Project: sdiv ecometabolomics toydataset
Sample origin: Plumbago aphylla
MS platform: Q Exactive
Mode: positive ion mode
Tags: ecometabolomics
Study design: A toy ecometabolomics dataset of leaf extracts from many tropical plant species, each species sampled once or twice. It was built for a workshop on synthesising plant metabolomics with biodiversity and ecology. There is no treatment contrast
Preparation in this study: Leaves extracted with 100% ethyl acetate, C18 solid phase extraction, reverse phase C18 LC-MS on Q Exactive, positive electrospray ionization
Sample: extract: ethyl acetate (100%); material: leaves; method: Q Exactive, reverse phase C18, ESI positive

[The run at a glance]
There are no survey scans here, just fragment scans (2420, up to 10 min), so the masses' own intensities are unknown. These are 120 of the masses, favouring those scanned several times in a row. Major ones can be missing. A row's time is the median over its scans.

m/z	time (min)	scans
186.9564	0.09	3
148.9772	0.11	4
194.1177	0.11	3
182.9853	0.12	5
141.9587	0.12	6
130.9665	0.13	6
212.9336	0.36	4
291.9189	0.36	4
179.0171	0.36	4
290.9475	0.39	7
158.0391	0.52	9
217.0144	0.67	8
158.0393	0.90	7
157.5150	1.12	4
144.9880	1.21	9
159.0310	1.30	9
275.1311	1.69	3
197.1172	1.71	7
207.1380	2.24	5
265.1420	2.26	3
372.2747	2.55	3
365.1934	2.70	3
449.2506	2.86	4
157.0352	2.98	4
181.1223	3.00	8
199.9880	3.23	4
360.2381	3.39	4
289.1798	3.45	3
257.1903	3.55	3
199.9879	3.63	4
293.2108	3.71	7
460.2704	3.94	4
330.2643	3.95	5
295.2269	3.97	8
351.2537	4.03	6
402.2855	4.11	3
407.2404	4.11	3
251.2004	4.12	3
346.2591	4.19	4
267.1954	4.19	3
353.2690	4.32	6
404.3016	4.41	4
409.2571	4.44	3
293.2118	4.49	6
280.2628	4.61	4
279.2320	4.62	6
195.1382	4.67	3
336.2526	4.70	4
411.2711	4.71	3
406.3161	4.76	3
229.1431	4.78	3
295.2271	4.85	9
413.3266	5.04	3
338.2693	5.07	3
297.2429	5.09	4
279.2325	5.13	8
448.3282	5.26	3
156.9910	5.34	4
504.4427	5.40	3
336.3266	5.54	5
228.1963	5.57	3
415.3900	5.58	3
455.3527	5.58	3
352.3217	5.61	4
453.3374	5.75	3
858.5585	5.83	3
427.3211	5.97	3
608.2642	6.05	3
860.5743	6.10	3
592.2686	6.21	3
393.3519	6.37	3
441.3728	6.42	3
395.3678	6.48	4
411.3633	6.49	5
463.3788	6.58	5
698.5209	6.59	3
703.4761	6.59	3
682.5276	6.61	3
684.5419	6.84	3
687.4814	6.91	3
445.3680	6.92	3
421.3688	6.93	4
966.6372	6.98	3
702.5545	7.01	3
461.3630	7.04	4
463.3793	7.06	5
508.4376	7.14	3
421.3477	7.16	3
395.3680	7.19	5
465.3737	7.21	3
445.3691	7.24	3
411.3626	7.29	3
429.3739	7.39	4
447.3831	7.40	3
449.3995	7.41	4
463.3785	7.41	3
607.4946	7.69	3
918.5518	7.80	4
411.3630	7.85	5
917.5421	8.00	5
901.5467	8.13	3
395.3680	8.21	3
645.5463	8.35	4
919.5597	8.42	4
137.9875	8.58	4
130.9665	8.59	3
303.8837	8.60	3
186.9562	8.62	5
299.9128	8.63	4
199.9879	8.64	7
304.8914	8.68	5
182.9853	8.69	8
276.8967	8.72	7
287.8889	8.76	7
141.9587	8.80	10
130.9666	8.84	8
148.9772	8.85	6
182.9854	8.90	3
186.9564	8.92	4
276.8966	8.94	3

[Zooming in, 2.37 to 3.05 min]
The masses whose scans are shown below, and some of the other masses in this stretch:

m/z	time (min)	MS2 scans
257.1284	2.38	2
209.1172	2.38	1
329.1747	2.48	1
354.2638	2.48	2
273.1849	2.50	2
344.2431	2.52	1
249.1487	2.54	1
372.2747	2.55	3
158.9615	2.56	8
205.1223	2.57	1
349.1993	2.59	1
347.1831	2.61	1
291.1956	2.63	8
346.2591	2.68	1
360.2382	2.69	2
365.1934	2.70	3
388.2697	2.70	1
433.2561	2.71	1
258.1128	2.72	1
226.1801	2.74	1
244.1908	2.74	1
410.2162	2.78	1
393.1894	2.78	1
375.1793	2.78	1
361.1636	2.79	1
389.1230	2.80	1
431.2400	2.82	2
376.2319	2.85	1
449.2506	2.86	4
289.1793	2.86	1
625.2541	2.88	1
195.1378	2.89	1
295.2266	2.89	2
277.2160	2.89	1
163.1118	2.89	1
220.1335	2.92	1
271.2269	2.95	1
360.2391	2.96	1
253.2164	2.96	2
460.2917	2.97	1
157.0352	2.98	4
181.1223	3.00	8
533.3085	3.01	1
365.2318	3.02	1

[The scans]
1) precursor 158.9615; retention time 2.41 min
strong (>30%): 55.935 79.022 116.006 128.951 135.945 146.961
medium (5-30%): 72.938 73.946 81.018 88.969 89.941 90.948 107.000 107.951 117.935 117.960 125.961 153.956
Reads as salt cluster ion. Confidence 0.80.

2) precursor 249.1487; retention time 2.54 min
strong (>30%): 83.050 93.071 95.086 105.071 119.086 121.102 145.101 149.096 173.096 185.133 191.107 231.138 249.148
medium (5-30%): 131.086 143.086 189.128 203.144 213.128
Composition C15H21O3+; not identified further. Confidence 1.00. Class: Prenol lipids.
Peak formulas, by exact mass: m/z 83.050 C5H7O+; m/z 93.071 C7H9+; m/z 95.086 C7H11+; m/z 105.071 C8H9+; m/z 119.086 C9H11+; m/z 121.102 C9H13+; m/z 131.086 C10H11+; m/z 143.086 C11H11+; m/z 145.101 C11H13+; m/z 149.096 C10H13O+; m/z 173.096 C12H13O+ (C3H8O2 lost); m/z 185.133 C14H17+ (CH2O2 + H2O lost); m/z 189.128 C13H17O+ (C2H4O2 lost); m/z 191.107 C12H15O2+ (C3H6O lost); m/z 203.144 C14H19O+ (CH2O2 lost); m/z 213.128 C15H17O+ (2 H2O lost); m/z 231.138 C15H19O2+ (H2O lost); m/z 249.148 C15H21O3+ precursor

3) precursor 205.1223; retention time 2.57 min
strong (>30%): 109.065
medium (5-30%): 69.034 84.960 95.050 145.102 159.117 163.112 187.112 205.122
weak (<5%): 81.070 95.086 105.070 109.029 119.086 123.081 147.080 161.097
Composition C13H17O2+; not identified further. Confidence 1.00.
Peak formulas, by exact mass: m/z 69.034 C4H5O+; m/z 95.050 C6H7O+; m/z 109.029 C6H5O2+ (C7H12 lost); m/z 109.065 C7H9O+ (C6H8O lost); m/z 123.081 C8H11O+ (C5H6O lost); m/z 145.102 C11H13+ (C2H4O2 lost); m/z 147.080 C10H11O+ (C3H6O lost); m/z 159.117 C12H15+ (CH2O2 lost); m/z 163.112 C11H15O+ (C2H2O lost); m/z 187.112 C13H15O+ (H2O lost); m/z 205.122 C13H17O2+ precursor

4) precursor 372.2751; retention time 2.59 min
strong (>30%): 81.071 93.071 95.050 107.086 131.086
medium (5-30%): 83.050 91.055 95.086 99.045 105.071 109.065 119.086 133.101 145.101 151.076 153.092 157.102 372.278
Composition C20H38NO5+; not identified further. Confidence 1.00.
Peak formulas, by exact mass: m/z 81.071 C6H9+; m/z 83.050 C5H7O+; m/z 91.055 C7H7+; m/z 93.071 C7H9+; m/z 95.050 C6H7O+; m/z 95.086 C7H11+; m/z 99.045 C5H7O2+; m/z 105.071 C8H9+; m/z 107.086 C8H11+; m/z 109.065 C7H9O+; m/z 119.086 C9H11+; m/z 131.086 C10H11+; m/z 145.101 C11H13+; m/z 151.076 C9H11O2+; m/z 153.092 C9H13O2+; m/z 157.102 C12H13+; m/z 372.278 C20H38NO5+ precursor

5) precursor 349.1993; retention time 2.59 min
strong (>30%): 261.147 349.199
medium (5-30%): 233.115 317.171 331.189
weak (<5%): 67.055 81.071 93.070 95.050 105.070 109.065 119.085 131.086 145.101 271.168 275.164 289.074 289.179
Ion C18H30NaO5+, likely [M+Na]+ of C18H30O5; structure open. Confidence 0.93.
Peak formulas, by exact mass: m/z 81.071 C6H9+; m/z 233.115 C12H18NaO3+; m/z 261.147 C14H22NaO3+ (C4H8O2 lost); m/z 271.168 C16H24NaO2+ (C2H6O3 lost); m/z 289.179 C16H26NaO3+ (C2H4O2 lost); m/z 331.189 C18H28NaO4+ (H2O lost); m/z 349.199 C18H30NaO5+ precursor
Chance of each structure for C18H30O5 [M+Na]+: CCC=CC=CCCCC1(OC)CCC(C(C)C(=O)OC)OO1 0.14; none of these 0.86

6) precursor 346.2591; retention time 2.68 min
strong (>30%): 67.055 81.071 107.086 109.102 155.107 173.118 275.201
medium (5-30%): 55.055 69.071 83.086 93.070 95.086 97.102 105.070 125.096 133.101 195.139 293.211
Ion C18H36NO5+, likely [M+NH4]+ of C18H32O5; structure open. Confidence 0.97. Class: Fatty Acyls.
Peak formulas, by exact mass: m/z 55.055 C4H7+; m/z 67.055 C5H7+; m/z 69.071 C5H9+; m/z 81.071 C6H9+; m/z 83.086 C6H11+; m/z 93.070 C7H9+; m/z 95.086 C7H11+; m/z 97.102 C7H13+; m/z 105.070 C8H9+; m/z 107.086 C8H11+; m/z 109.102 C8H13+; m/z 125.096 C8H13O+; m/z 155.107 C9H15O2+; m/z 173.118 C9H17O3+; m/z 275.201 C18H27O2+; m/z 293.211 C18H29O3+ (2 H2O + NH3 lost)

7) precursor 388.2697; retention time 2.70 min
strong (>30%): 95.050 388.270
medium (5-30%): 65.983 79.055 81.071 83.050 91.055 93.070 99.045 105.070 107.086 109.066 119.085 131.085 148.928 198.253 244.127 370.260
Tentative composition C20H38NO6+. Confidence 0.79.
Peak formulas, by exact mass: m/z 79.055 C6H7+; m/z 81.071 C6H9+; m/z 83.050 C5H7O+; m/z 91.055 C7H7+; m/z 93.070 C7H9+; m/z 95.050 C6H7O+; m/z 99.045 C5H7O2+; m/z 105.070 C8H9+; m/z 107.086 C8H11+; m/z 109.066 C7H9O+; m/z 131.085 C10H11+; m/z 370.260 C20H36NO5+ (H2O lost); m/z 388.270 C20H38NO6+ precursor
Chance of each structure for C20H34O6 [M+NH4]+: 19-hydroxyprostaglandin H1, CC(O)CCCC(O)C=CC1C2CC(OO2)C1CCCCCCC(=O)O 0.08; CCCCCC(O)C1CC(O)C(C=CC(O)CC=CCCCC(=O)O)O1 0.07; prostaglandin G1, CCCCCC(C=CC1C2CC(OO2)C1CCCCCCC(=O)O)OO 0.05; none of these 0.80

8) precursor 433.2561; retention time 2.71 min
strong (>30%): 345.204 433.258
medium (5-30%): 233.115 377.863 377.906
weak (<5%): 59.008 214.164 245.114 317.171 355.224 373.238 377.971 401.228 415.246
Tentative composition C23H38NaO6+. Confidence 0.88.
Peak formulas, by exact mass: m/z 233.115 C12H18NaO3+; m/z 345.204 C19H30NaO4+ (C4H8O2 lost); m/z 433.258 C23H38NaO6+ precursor

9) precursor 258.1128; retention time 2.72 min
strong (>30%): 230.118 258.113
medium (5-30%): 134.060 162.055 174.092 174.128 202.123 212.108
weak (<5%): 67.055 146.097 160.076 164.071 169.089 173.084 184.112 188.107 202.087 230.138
Composition C15H16NO3+; not identified further. Confidence 1.00.
Peak formulas, by exact mass: m/z 67.055 C5H7+; m/z 134.060 C8H8NO+; m/z 146.097 C10H12N+; m/z 160.076 C10H10NO+ (C5H6O2 lost); m/z 162.055 C9H8NO2+ (C6H8O lost); m/z 164.071 C9H10NO2+ (C6H6O lost); m/z 174.092 C11H12NO+ (C4H4O2 lost); m/z 174.128 C12H16N+ (C3O3 lost); m/z 184.112 C13H14N+ (C2H2O3 lost); m/z 188.107 C12H14NO+ (C3H2O2 lost); m/z 202.087 C12H12NO2+ (C3H4O lost); m/z 202.123 C13H16NO+ (C2O2 lost); m/z 212.108 C14H14NO+ (CH2O2 lost); m/z 230.118 C14H16NO2+ (CO lost); m/z 258.113 C15H16NO3+ precursor

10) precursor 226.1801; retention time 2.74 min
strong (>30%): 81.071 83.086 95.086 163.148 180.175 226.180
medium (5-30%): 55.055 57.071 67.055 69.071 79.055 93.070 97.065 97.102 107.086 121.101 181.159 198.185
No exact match. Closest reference: FA 13:1;O2 ([M+H-H2O]+ 227.1642), shifted by -0.9840 (+HN -O). Ion formula C13H24NO2+. Most simply O replaced by NH (such as acid to amide), position undetermined. The scaffold is a hypothesis.
Peak formulas, by exact mass: m/z 55.055 C4H7+; m/z 57.071 C4H9+; m/z 67.055 C5H7+; m/z 69.071 C5H9+; m/z 79.055 C6H7+; m/z 81.071 C6H9+; m/z 83.086 C6H11+; m/z 93.070 C7H9+; m/z 95.086 C7H11+; m/z 97.065 C6H9O+; m/z 97.102 C7H13+; m/z 107.086 C8H11+; m/z 121.101 C9H13+; m/z 163.148 C12H19+ (CH5NO2 lost); m/z 180.175 C12H22N+ (CH2O2 lost); m/z 181.159 C12H21O+ (CH3NO lost); m/z 226.180 C13H24NO2+ precursor

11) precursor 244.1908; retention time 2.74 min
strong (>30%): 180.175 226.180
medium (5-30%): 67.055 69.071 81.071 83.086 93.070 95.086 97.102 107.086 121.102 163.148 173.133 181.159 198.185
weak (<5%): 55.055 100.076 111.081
Ion C13H26NO3+, likely [M+H]+ of C13H25NO3; structure open. Confidence 0.99. Class: Fatty Acyls.
Peak formulas, by exact mass: m/z 55.055 C4H7+; m/z 67.055 C5H7+; m/z 69.071 C5H9+; m/z 81.071 C6H9+; m/z 83.086 C6H11+; m/z 93.070 C7H9+; m/z 95.086 C7H11+; m/z 97.102 C7H13+; m/z 107.086 C8H11+; m/z 121.102 C9H13+; m/z 163.148 C12H19+; m/z 173.133 C13H17+; m/z 180.175 C12H22N+ (CH2O2 + H2O lost); m/z 181.159 C12H21O+ (CH5NO2 lost); m/z 198.185 C12H24NO+ (CH2O2 lost); m/z 226.180 C13H24NO2+ (H2O lost)
Chance of each structure for C13H25NO3 [M+H]+: 13-amino-13-oxotridecanoic acid, NC(=O)CCCCCCCCCCCC(=O)O (in silico) 0.21; none of these 0.79

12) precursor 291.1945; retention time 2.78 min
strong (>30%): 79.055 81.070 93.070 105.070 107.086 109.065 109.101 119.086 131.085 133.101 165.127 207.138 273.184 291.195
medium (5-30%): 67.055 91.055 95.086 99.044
Level 3: related to FA 18:4, with +O -H2 (+13.9793 Da). So [M+H]+ of C18H26O3. Treat the relationship as a lead only.
Peak formulas, by exact mass: m/z 67.055 C5H7+; m/z 79.055 C6H7+; m/z 81.070 C6H9+; m/z 91.055 C7H7+; m/z 93.070 C7H9+; m/z 95.086 C7H11+; m/z 99.044 C5H7O2+; m/z 105.070 C8H9+; m/z 107.086 C8H11+; m/z 109.065 C7H9O+; m/z 109.101 C8H13+; m/z 119.086 C9H11+; m/z 131.085 C10H11+; m/z 165.127 C11H17O+; m/z 273.184 C18H25O2+ (H2O lost); m/z 291.195 C18H27O3+ precursor

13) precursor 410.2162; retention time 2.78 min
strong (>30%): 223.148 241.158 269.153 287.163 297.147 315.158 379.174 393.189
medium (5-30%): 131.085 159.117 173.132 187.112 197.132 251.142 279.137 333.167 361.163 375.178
Ion C21H32NO7+, likely [M+NH4]+ of C21H28O7; structure open. Confidence 0.97.
Peak formulas, by exact mass: m/z 131.085 C10H11+; m/z 159.117 C12H15+; m/z 173.132 C13H17+; m/z 187.112 C13H15O+; m/z 197.132 C15H17+; m/z 223.148 C17H19+; m/z 241.158 C17H21O+; m/z 269.153 C18H21O2+; m/z 279.137 C19H19O2+; m/z 287.163 C18H23O3+; m/z 315.158 C19H23O4+

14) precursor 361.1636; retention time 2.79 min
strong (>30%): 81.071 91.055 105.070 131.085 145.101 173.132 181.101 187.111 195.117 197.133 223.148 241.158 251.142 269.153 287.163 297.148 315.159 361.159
Ion C20H25O6+, likely [M+H]+ of C20H24O6; structure open. Confidence 0.82.
Peak formulas, by exact mass: m/z 81.071 C6H9+; m/z 91.055 C7H7+; m/z 105.070 C8H9+; m/z 131.085 C10H11+; m/z 145.101 C11H13+; m/z 173.132 C13H17+; m/z 181.101 C14H13+; m/z 187.111 C13H15O+; m/z 195.117 C15H15+; m/z 197.133 C15H17+; m/z 223.148 C17H19+; m/z 241.158 C17H21O+; m/z 251.142 C18H19O+; m/z 269.153 C18H21O2+ (C2H4O4 lost); m/z 297.148 C19H21O3+ (CH2O2 + H2O lost); m/z 315.159 C19H23O4+ (CH2O2 lost)

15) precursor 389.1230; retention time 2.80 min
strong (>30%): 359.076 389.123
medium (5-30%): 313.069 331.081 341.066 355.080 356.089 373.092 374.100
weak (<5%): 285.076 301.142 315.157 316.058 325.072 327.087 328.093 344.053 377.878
Formula C20H20O8, ion [M+H]+. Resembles Artemetin (COc1ccc(-c2oc3cc(OC)c(OC)c(O)c3c(=O)c2OC)cc1OC) but not peak for peak; possibly an isomer.
Peak formulas, by exact mass: m/z 285.076 C16H13O5+; m/z 325.072 C18H13O6+; m/z 327.087 C18H15O6+ (C2H6O2 lost); m/z 331.081 C17H15O7+ (C3H6O lost); m/z 341.066 C18H13O7+; m/z 355.080 C19H15O7+; m/z 356.089 C19H16O7+•; m/z 359.076 C18H15O8+ (C2H6 lost); m/z 373.092 C19H17O8+ (CH4 lost); m/z 374.100 C19H18O8+•; m/z 389.123 C20H21O8+ precursor

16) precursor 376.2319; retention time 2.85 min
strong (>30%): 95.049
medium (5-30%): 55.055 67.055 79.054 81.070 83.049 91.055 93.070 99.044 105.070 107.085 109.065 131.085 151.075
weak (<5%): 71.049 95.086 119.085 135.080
Ion C18H34NO7+, likely [M+NH4]+ of C18H30O7; structure open. Confidence 0.91.
Peak formulas, by exact mass: m/z 55.055 C4H7+; m/z 67.055 C5H7+; m/z 71.049 C4H7O+; m/z 79.054 C6H7+; m/z 81.070 C6H9+; m/z 83.049 C5H7O+; m/z 91.055 C7H7+; m/z 93.070 C7H9+; m/z 95.049 C6H7O+; m/z 99.044 C5H7O2+; m/z 105.070 C8H9+; m/z 107.085 C8H11+; m/z 109.065 C7H9O+; m/z 119.085 C9H11+; m/z 131.085 C10H11+; m/z 135.080 C9H11O+; m/z 151.075 C9H11O2+

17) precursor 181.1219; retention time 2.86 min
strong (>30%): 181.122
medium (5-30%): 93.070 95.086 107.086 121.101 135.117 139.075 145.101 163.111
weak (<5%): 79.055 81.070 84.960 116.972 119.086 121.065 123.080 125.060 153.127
Neutral formula C11H16O2 ([M+H]+); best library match Dihydroactinidiolide, SMILES C1=C2C(C)(C)CCCC2(C)OC1=O. No standard was run, so an isomer is possible.
Peak formulas, by exact mass: m/z 79.055 C6H7+; m/z 81.070 C6H9+; m/z 93.070 C7H9+ (C4H8O2 lost); m/z 95.086 C7H11+ (C4H6O2 lost); m/z 107.086 C8H11+ (C3H6O2 lost); m/z 119.086 C9H11+ (C2H6O2 lost); m/z 121.065 C8H9O+ (C3H8O lost); m/z 121.101 C9H13+ (C2H4O2 lost); m/z 123.080 C8H11O+ (C3H6O lost); m/z 125.060 C7H9O2+ (C4H8 lost); m/z 135.117 C10H15+ (CH2O2 lost); m/z 139.075 C8H11O2+ (C3H6 lost); m/z 145.101 C11H13+ (2 H2O lost); m/z 153.127 C10H17O+ (CO lost); m/z 163.111 C11H15O+ (H2O lost); m/z 181.122 C11H17O2+ precursor

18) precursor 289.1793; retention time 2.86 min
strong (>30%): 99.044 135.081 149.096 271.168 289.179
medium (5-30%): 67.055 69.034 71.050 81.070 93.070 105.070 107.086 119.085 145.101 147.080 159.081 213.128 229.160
Ion C18H25O3+, likely [M+H]+ of C18H24O3; structure open. Confidence 0.82.
Peak formulas, by exact mass: m/z 67.055 C5H7+; m/z 69.034 C4H5O+; m/z 71.050 C4H7O+; m/z 81.070 C6H9+; m/z 93.070 C7H9+; m/z 99.044 C5H7O2+; m/z 105.070 C8H9+; m/z 107.086 C8H11+; m/z 119.085 C9H11+; m/z 135.081 C9H11O+; m/z 145.101 C11H13+; m/z 147.080 C10H11O+; m/z 149.096 C10H13O+; m/z 159.081 C11H11O+; m/z 213.128 C15H17O+ (C3H8O2 lost); m/z 229.160 C16H21O+ (C2H4O2 lost); m/z 271.168 C18H23O2+ (H2O lost); m/z 289.179 C18H25O3+ precursor

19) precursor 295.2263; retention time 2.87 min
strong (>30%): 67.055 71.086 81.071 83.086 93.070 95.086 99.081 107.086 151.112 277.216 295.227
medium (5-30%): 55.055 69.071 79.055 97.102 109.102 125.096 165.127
Composition C18H31O3+; not identified further. Confidence 1.00.
Peak formulas, by exact mass: m/z 55.055 C4H7+; m/z 67.055 C5H7+; m/z 69.071 C5H9+; m/z 71.086 C5H11+; m/z 79.055 C6H7+; m/z 81.071 C6H9+; m/z 83.086 C6H11+; m/z 93.070 C7H9+; m/z 95.086 C7H11+; m/z 97.102 C7H13+; m/z 99.081 C6H11O+; m/z 107.086 C8H11+; m/z 109.102 C8H13+; m/z 125.096 C8H13O+; m/z 151.112 C10H15O+; m/z 165.127 C11H17O+; m/z 277.216 C18H29O2+ (H2O lost); m/z 295.227 C18H31O3+ precursor

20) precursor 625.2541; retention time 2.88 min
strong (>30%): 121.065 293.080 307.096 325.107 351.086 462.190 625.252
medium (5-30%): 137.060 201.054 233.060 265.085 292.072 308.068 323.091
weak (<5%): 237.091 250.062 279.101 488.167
[M+H]+ of C36H36N2O8; probably Grossamide or its isomer, COc1cc(C2Oc3c(OC)cc(C=CC(=O)NCCc4ccc(O)cc4)cc3C2C(=O)NCCc2ccc(O)cc2)ccc1O or a near isomer. Confidence 0.85.
Peak formulas, by exact mass: m/z 121.065 C8H9O+; m/z 137.060 C8H9O2+; m/z 201.054 C12H9O3+; m/z 233.060 C16H9O2+; m/z 265.085 C17H13O3+; m/z 279.101 C18H15O3+; m/z 308.068 C18H12O5+•; m/z 625.252 C36H37N2O8+ precursor
Chance of each structure for C36H36N2O8 [M+H]+: Grossamide or its isomer, COc1cc(C2Oc3c(OC)cc(C=CC(=O)NCCc4ccc(O)cc4)cc3C2C(=O)NCCc2ccc(O)cc2)ccc1O 0.36; COc1cc(C=C(C(=O)NCCc2ccc(O)cc2)C(=Cc2ccc(O)c(OC)c2)C(=O)NCCc2ccc(O)cc2)ccc1O 0.05; COc1cc(O)cc(C2Oc3c(OC)cc(C=CC(=O)NCCc4ccc(O)cc4)cc3C2C(=O)NCCc2ccc(O)cc2)c1 0.03; none of these 0.56

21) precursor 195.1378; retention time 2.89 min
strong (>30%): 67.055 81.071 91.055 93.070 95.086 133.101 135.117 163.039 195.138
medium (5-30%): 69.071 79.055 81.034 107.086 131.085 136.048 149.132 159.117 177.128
Composition C12H19O2+; not identified further. Confidence 1.00.
Peak formulas, by exact mass: m/z 67.055 C5H7+; m/z 69.071 C5H9+; m/z 79.055 C6H7+; m/z 81.034 C5H5O+; m/z 81.071 C6H9+; m/z 91.055 C7H7+; m/z 93.070 C7H9+; m/z 95.086 C7H11+; m/z 107.086 C8H11+ (C4H8O2 lost); m/z 131.085 C10H11+; m/z 135.117 C10H15+ (C2H4O2 lost); m/z 149.132 C11H17+ (CH2O2 lost); m/z 159.117 C12H15+ (2 H2O lost); m/z 177.128 C12H17O+ (H2O lost); m/z 195.138 C12H19O2+ precursor

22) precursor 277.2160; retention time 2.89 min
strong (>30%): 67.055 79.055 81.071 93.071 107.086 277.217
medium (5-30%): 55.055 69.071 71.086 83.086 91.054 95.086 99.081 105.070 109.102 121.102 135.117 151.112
Composition C18H29O2+; not identified further. Confidence 1.00.
Peak formulas, by exact mass: m/z 55.055 C4H7+; m/z 67.055 C5H7+; m/z 69.071 C5H9+; m/z 71.086 C5H11+; m/z 79.055 C6H7+; m/z 81.071 C6H9+; m/z 83.086 C6H11+; m/z 91.054 C7H7+; m/z 93.071 C7H9+; m/z 95.086 C7H11+; m/z 99.081 C6H11O+; m/z 105.070 C8H9+; m/z 107.086 C8H11+; m/z 109.102 C8H13+; m/z 121.102 C9H13+; m/z 135.117 C10H15+; m/z 151.112 C10H15O+; m/z 277.217 C18H29O2+ precursor

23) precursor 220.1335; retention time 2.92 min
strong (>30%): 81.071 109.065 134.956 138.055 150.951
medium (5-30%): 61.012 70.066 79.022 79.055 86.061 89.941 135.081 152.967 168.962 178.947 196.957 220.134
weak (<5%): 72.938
Tentative composition C13H18NO2+. The call may need more than this one scan. Confidence 0.77.
Peak formulas, by exact mass: m/z 70.066 C4H8N+; m/z 79.055 C6H7+; m/z 81.071 C6H9+; m/z 86.061 C4H8NO+; m/z 109.065 C7H9O+; m/z 135.081 C9H11O+ (C4H7NO lost); m/z 138.055 C7H8NO2+ (C6H10 lost); m/z 220.134 C13H18NO2+ precursor

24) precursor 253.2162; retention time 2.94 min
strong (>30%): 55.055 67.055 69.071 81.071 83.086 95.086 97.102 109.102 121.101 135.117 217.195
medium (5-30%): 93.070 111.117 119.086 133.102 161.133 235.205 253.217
Composition C16H29O2+; not identified further. Confidence 1.00. Class: Fatty Acyls.
Peak formulas, by exact mass: m/z 55.055 C4H7+; m/z 67.055 C5H7+; m/z 69.071 C5H9+; m/z 81.071 C6H9+; m/z 83.086 C6H11+; m/z 93.070 C7H9+; m/z 95.086 C7H11+; m/z 97.102 C7H13+; m/z 109.102 C8H13+; m/z 111.117 C8H15+; m/z 119.086 C9H11+; m/z 121.101 C9H13+; m/z 135.117 C10H15+; m/z 217.195 C16H25+ (2 H2O lost); m/z 235.205 C16H27O+ (H2O lost); m/z 253.217 C16H29O2+ precursor

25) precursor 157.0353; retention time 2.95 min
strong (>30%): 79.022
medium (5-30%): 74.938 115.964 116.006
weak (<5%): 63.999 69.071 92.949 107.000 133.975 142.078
Composition C4H13O2S2+; not identified further. Confidence 0.99.
Peak formulas, by exact mass: m/z 79.022 C2H7OS+ (C2H6OS lost)

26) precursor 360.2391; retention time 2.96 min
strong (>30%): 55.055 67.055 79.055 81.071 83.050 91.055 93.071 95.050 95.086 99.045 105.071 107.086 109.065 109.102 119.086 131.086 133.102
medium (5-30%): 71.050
Composition C18H34NO6+; not identified further. This ion alone may not settle the call. Confidence 0.94.
Peak formulas, by exact mass: m/z 55.055 C4H7+; m/z 67.055 C5H7+; m/z 71.050 C4H7O+; m/z 79.055 C6H7+; m/z 81.071 C6H9+; m/z 83.050 C5H7O+; m/z 91.055 C7H7+; m/z 93.071 C7H9+; m/z 95.050 C6H7O+; m/z 95.086 C7H11+; m/z 99.045 C5H7O2+; m/z 105.071 C8H9+; m/z 107.086 C8H11+; m/z 109.065 C7H9O+; m/z 109.102 C8H13+; m/z 119.086 C9H11+; m/z 131.086 C10H11+

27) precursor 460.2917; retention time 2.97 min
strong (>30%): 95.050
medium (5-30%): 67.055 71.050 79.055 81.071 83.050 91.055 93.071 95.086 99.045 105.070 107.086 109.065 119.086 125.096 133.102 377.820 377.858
Ion C23H42NO8+, likely [M+NH4]+ of C23H38O8; structure open. Confidence 0.91.
Peak formulas, by exact mass: m/z 67.055 C5H7+; m/z 71.050 C4H7O+; m/z 79.055 C6H7+; m/z 81.071 C6H9+; m/z 83.050 C5H7O+; m/z 91.055 C7H7+; m/z 93.071 C7H9+; m/z 95.050 C6H7O+; m/z 95.086 C7H11+; m/z 99.045 C5H7O2+; m/z 105.070 C8H9+; m/z 107.086 C8H11+; m/z 109.065 C7H9O+; m/z 119.086 C9H11+; m/z 125.096 C8H13O+

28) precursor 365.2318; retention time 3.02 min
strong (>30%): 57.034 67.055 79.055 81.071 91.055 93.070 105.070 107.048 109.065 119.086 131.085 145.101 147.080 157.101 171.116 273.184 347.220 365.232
Composition C21H33O5+; not identified further. Confidence 0.98.
Peak formulas, by exact mass: m/z 57.034 C3H5O+; m/z 67.055 C5H7+; m/z 79.055 C6H7+; m/z 81.071 C6H9+; m/z 91.055 C7H7+; m/z 93.070 C7H9+; m/z 105.070 C8H9+; m/z 109.065 C7H9O+; m/z 119.086 C9H11+; m/z 131.085 C10H11+; m/z 145.101 C11H13+; m/z 147.080 C10H11O+; m/z 157.101 C12H13+; m/z 171.116 C13H15+; m/z 273.184 C18H25O2+ (C3H8O3 lost); m/z 365.232 C21H33O5+ precursor

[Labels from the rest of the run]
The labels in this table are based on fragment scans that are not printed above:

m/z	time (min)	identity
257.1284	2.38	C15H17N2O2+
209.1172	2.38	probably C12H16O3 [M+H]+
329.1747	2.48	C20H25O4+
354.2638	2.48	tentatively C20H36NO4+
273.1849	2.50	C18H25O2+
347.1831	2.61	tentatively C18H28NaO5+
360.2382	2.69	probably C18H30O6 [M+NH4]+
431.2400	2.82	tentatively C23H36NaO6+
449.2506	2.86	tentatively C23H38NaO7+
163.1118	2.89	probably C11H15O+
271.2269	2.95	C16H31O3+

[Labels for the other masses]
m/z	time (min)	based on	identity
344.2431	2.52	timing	probably [M+NH4]+ of the molecule that gives 349.1993 (C18H30O5)
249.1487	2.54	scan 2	C15H21O3+
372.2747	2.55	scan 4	C20H38NO5+
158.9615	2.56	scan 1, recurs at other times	probably a salt cluster ion (perhaps background, or a peak's tail)
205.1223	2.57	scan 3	C13H17O2+
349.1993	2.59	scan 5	probably C18H30O5 [M+Na]+
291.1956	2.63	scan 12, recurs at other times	probably C18H26O3 [M+H]+ (perhaps background, or a peak's tail)
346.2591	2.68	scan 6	probably C18H32O5 [M+NH4]+
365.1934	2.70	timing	probably [M+Na]+ of the molecule that gives 360.2382 (C18H30O6)
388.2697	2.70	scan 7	tentatively C20H38NO6+
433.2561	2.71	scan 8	tentatively C23H38NaO6+
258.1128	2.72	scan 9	C15H16NO3+
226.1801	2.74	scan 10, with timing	probably [M+H-H2O]+ of the molecule that gives 244.1908 (C13H25NO3)
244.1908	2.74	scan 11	probably C13H25NO3 [M+H]+
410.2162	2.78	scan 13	probably C21H28O7 [M+NH4]+
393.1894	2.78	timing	probably [M+H]+ of the molecule that gives 410.2162 (C21H28O7)
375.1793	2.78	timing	probably [M+H-H2O]+ of the molecule that gives 410.2162 (C21H28O7)
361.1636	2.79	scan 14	probably C20H24O6 [M+H]+
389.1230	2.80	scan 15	tentatively Artemetin or an isomer, C20H20O8 [M+H]+
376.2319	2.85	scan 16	probably C18H30O7 [M+NH4]+
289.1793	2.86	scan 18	probably C18H24O3 [M+H]+
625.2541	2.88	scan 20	likely Grossamide or its isomer, C36H36N2O8 [M+H]+
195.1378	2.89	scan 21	C12H19O2+
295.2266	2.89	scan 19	C18H31O3+
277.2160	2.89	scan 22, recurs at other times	C18H29O2+ (perhaps background, or a peak's tail)
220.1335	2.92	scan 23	tentatively C13H18NO2+
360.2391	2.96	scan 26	probably C18H34NO6+
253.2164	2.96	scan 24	C16H29O2+
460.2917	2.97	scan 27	probably C23H38O8 [M+NH4]+
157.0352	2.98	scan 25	C4H13O2S2+
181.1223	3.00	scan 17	putatively Dihydroactinidiolide, C11H16O2 [M+H]+
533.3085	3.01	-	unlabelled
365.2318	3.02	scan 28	C21H33O5+

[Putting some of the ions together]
- At 2.59 min, 2 masses probably come from one molecule, C18H30O5: 349.1993 [M+Na]+ and 344.2431 [M+NH4]+.
- At 2.69 min, 2 masses probably come from one molecule, C18H30O6: 360.2382 [M+NH4]+ and 365.1934 [M+Na]+.
- At 2.74 min, 2 masses probably come from one molecule, C13H25NO3: 244.1908 [M+H]+ and 226.1801 [M+H-H2O]+.
- At 2.78 min, 3 masses probably come from one molecule, C21H28O7: 410.2162 [M+NH4]+, 393.1894 [M+H]+ and 375.1793 [M+H-H2O]+.